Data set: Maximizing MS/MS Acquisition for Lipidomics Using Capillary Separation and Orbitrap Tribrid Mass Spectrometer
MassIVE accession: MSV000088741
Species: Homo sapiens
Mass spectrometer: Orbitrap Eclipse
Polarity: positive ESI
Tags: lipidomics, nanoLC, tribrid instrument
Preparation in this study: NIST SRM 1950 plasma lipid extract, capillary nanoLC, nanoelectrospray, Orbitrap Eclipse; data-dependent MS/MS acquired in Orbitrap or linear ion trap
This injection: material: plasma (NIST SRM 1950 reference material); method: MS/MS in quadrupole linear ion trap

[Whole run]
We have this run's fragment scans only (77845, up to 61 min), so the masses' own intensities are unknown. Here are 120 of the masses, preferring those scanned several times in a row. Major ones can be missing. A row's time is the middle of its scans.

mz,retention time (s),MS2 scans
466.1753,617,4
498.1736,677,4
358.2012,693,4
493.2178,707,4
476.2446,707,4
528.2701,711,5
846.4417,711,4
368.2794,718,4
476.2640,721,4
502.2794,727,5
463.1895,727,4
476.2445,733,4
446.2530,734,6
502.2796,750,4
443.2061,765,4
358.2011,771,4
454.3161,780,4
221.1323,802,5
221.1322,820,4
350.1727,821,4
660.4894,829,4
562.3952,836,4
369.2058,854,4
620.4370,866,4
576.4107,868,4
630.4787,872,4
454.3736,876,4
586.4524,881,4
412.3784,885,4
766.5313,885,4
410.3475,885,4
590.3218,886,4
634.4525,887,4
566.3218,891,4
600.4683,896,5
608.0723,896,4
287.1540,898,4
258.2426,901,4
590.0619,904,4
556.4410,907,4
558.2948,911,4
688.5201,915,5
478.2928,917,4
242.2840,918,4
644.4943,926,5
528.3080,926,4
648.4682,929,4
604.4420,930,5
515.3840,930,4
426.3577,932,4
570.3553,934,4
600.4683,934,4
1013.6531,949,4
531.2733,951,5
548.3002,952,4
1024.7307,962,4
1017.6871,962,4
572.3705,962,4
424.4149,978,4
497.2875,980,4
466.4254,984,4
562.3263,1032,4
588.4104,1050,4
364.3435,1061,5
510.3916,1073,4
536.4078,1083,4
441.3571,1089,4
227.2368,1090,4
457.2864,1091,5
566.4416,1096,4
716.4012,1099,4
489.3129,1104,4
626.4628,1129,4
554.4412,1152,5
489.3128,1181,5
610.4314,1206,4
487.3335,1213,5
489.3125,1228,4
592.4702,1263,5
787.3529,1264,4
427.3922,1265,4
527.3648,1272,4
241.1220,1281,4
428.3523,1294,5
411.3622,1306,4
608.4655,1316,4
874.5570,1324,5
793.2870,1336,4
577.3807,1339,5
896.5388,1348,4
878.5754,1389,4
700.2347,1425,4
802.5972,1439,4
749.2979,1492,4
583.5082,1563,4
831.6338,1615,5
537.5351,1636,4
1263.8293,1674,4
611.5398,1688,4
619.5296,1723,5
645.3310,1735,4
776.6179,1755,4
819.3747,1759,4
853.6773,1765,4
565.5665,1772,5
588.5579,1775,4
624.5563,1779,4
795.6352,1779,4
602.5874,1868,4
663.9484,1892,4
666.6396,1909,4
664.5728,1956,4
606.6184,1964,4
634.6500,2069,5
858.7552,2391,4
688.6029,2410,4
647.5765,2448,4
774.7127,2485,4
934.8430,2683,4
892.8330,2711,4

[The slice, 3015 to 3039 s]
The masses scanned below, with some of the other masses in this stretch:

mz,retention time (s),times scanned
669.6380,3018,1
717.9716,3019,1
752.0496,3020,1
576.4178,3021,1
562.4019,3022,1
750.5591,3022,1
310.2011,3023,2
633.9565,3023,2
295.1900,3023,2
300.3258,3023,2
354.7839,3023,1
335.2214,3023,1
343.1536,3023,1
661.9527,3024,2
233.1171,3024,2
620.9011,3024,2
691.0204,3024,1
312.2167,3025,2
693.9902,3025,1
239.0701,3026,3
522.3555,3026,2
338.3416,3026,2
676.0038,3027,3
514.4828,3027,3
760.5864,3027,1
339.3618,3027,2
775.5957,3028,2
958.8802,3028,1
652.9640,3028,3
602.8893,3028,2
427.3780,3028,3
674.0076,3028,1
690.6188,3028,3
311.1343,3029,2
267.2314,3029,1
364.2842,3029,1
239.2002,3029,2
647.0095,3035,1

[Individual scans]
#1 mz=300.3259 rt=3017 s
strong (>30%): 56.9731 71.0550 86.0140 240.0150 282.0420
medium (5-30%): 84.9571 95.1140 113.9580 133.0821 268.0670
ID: No confident match or formula.

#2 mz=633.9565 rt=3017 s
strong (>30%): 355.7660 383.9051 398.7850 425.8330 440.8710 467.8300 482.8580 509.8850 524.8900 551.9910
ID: Reads as inorganic or metal-containing ion. (p = 0.65)

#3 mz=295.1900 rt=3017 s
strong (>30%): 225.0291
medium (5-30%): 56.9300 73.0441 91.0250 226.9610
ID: Reads as siloxane background ion. This scan alone may not settle the call. (p = 0.93)

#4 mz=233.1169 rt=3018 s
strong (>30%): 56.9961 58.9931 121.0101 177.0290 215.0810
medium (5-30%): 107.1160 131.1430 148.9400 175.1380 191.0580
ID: No annotation.

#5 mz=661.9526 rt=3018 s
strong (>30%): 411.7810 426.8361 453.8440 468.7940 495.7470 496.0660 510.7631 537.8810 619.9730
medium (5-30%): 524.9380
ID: Reads as inorganic or metal-containing ion. (p = 0.65)

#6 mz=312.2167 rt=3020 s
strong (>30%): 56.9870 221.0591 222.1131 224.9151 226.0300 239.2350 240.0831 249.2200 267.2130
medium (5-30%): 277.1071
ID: Ion formula probably C17H30NO4+. Much of the strong signal is not assigned to this ion.

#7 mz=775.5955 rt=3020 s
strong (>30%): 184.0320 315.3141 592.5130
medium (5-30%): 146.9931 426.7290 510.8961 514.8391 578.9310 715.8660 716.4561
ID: Ion formula probably C42H84N2O8P+.

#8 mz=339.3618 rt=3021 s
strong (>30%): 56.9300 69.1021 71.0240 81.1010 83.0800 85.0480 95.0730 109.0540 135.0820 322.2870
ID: Unassigned.

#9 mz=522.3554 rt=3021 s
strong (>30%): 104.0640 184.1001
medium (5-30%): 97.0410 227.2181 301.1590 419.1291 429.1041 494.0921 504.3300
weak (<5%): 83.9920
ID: Ion formula probably C26H53NO7P+. (p = 0.81) Likely class: Glycerophospholipids.

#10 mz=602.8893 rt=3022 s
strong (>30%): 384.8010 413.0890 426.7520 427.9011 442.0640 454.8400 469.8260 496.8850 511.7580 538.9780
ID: Reads as inorganic or metal-containing ion. (p = 0.65)

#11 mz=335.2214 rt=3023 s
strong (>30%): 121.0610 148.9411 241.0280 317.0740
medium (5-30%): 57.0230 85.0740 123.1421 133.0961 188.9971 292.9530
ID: Ion formula probably C20H31O4+.

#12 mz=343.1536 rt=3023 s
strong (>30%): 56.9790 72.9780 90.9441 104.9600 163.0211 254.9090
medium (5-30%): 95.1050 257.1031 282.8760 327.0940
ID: Unknown.

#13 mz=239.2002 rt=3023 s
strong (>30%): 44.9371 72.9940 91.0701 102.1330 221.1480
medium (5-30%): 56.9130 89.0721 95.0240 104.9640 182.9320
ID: Not annotated.

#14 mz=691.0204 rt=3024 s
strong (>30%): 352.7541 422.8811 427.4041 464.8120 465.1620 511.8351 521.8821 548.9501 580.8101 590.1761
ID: Reads as inorganic or metal-containing ion. (p = 0.65)

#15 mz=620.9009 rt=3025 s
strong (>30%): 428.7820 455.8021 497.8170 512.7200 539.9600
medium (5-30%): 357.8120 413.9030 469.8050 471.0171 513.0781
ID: Reads as inorganic or metal-containing ion. (p = 0.65)

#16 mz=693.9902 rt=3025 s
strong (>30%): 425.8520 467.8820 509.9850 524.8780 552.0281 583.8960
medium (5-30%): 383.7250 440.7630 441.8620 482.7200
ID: Reads as inorganic or metal-containing ion. (p = 0.65)

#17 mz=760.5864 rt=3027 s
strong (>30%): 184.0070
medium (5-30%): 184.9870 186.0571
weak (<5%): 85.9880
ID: Probably PC 34:1, C42H82NO8P, as [M+H]+. (p = 0.74).
Peaks:
- 85.9880: C2NO3+
- 184.9870: C6H4NO4P+•

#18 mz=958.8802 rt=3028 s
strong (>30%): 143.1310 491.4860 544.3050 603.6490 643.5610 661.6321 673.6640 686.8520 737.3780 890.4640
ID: Ion formula C61H116NO6+; adduct and structure open. Much of the strong signal is not assigned to this ion.

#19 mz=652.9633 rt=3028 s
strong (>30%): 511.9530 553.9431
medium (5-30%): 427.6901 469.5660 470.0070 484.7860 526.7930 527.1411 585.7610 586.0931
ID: Reads as inorganic or metal-containing ion. (p = 0.65)

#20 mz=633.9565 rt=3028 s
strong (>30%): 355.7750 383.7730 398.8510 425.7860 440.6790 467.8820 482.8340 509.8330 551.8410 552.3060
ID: Reads as inorganic or metal-containing ion. (p = 0.65)

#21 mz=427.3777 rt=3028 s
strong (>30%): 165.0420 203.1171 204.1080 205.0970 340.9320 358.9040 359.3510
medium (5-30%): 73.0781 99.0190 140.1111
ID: Ion formula C26H51O4+; adduct and structure open. This scan alone may not settle the call. Much of the strong signal is not assigned to this ion.

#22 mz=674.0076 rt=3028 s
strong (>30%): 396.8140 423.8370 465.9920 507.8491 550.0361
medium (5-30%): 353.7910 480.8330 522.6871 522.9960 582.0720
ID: Reads as inorganic or metal-containing ion. (p = 0.65)

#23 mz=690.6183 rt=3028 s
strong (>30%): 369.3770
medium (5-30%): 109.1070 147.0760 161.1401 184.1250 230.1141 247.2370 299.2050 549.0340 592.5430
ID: Ion formula probably C47H80NO2+. Much of the strong signal is not assigned to this ion.

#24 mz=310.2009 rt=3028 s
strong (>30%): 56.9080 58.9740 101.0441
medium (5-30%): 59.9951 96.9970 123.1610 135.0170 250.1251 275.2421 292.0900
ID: Ion formula probably C17H28NO4+. This scan alone may not settle the call. Much of the strong signal is not assigned to this ion.

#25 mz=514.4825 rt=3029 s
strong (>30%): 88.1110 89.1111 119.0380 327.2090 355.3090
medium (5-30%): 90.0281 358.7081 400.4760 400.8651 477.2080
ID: Ion formula probably C31H64NO4+.

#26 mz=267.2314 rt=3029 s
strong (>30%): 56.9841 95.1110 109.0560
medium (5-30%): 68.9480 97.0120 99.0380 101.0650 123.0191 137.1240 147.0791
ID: Not annotated.

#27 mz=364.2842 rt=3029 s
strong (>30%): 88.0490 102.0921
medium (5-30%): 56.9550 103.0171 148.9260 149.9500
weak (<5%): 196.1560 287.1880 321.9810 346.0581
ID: Ion formula probably C22H38NO3+. This scan alone may not settle the call. Much of the strong signal is not assigned to this ion.

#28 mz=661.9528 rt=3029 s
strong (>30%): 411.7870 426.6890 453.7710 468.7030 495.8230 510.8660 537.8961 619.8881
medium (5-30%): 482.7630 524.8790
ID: Reads as inorganic or metal-containing ion. (p = 0.65)

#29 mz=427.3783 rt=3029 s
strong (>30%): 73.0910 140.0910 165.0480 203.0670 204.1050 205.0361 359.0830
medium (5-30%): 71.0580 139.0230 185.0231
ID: Ion formula C26H51O4+; adduct and structure open. This scan alone may not settle the call. Much of the strong signal is not assigned to this ion.

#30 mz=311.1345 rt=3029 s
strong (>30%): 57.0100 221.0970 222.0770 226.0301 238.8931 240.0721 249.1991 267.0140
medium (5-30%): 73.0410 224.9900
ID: Reads as siloxane background ion. This scan alone may not settle the call. (p = 0.93)

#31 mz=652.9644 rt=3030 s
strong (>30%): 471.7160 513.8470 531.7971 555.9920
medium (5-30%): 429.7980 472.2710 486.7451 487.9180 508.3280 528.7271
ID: Reads as inorganic or metal-containing ion. (p = 0.65)

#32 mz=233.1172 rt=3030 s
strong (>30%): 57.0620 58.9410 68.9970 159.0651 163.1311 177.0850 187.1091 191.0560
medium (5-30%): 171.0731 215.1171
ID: Ion formula probably C14H17O3+. Much of the strong signal is not assigned to this ion.

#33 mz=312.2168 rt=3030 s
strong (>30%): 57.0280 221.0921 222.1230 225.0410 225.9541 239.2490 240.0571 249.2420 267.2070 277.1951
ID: Ion formula probably C17H30NO4+. This ion alone may not settle the call. Much of the strong signal is not assigned to this ion.

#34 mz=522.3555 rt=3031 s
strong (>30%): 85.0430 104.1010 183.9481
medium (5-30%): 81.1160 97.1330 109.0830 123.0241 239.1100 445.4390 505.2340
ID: Ion formula probably C26H53NO7P+. This scan alone may not settle the call. Much of the strong signal is not assigned to this ion.

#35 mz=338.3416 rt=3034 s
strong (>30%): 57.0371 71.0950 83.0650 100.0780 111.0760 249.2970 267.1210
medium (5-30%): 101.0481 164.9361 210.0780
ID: Not annotated.

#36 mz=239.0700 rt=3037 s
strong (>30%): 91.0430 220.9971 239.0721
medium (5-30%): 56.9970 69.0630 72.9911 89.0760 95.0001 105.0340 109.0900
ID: No annotation.

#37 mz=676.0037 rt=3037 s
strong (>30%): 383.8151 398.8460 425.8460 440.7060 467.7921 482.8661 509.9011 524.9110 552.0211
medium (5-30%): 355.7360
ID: Reads as inorganic or metal-containing ion. (p = 0.65)

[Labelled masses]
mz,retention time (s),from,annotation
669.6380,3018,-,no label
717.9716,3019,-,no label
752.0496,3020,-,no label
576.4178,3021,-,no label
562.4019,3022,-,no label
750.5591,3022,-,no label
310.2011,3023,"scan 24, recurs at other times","tentatively C17H28NO4+ (the spectrum may be mixed) (perhaps background, or a peak's tail)"
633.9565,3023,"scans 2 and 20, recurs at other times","probably an inorganic or metal-containing ion (perhaps background, or a peak's tail)"
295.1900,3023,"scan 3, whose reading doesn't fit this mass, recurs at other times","no label (perhaps background, or a peak's tail)"
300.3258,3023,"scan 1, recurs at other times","no label (perhaps background, or a peak's tail)"
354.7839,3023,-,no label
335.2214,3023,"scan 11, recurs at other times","tentatively C20H31O4+ (perhaps background, or a peak's tail)"
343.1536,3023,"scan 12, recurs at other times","no label (perhaps background, or a peak's tail)"
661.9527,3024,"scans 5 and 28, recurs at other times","probably an inorganic or metal-containing ion (perhaps background, or a peak's tail)"
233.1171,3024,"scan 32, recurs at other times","tentatively C14H17O3+ (the spectrum may be mixed) (perhaps background, or a peak's tail)"
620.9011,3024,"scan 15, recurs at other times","probably an inorganic or metal-containing ion (perhaps background, or a peak's tail)"
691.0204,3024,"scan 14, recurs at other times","probably an inorganic or metal-containing ion (perhaps background, or a peak's tail)"
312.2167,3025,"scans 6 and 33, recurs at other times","tentatively C17H30NO4+ (the spectrum may be mixed) (perhaps background, or a peak's tail)"
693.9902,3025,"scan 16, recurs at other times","probably an inorganic or metal-containing ion (perhaps background, or a peak's tail)"
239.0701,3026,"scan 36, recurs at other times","no label (perhaps background, or a peak's tail)"
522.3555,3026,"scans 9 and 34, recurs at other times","tentatively C26H53NO7P+ (perhaps background, or a peak's tail)"
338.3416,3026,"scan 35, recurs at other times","no label (perhaps background, or a peak's tail)"
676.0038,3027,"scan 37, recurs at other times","probably an inorganic or metal-containing ion (perhaps background, or a peak's tail)"
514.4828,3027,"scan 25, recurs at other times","tentatively C31H64NO4+ (perhaps background, or a peak's tail)"
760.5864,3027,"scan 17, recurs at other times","likely PC 34:1, C42H82NO8P [M+H]+ (perhaps background, or a peak's tail)"
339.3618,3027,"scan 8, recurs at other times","no label (perhaps background, or a peak's tail)"
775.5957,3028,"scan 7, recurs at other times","tentatively C42H84N2O8P+ (perhaps background, or a peak's tail)"
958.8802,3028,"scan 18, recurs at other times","probably C61H116NO6+ (the spectrum may be mixed) (perhaps background, or a peak's tail)"
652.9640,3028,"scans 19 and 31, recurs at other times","probably an inorganic or metal-containing ion (perhaps background, or a peak's tail)"
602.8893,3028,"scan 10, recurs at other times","probably an inorganic or metal-containing ion (perhaps background, or a peak's tail)"
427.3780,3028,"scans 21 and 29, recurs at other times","probably C26H51O4+ (the spectrum may be mixed) (perhaps background, or a peak's tail)"
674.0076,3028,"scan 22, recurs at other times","probably an inorganic or metal-containing ion (perhaps background, or a peak's tail)"
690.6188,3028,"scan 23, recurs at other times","tentatively C47H80NO2+ (the spectrum may be mixed) (perhaps background, or a peak's tail)"
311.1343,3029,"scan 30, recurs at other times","probably a siloxane background ion (perhaps background, or a peak's tail)"
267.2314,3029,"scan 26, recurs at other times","no label (perhaps background, or a peak's tail)"
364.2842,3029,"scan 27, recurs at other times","tentatively C22H38NO3+ (the spectrum may be mixed) (perhaps background, or a peak's tail)"
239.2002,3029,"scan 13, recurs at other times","no label (perhaps background, or a peak's tail)"
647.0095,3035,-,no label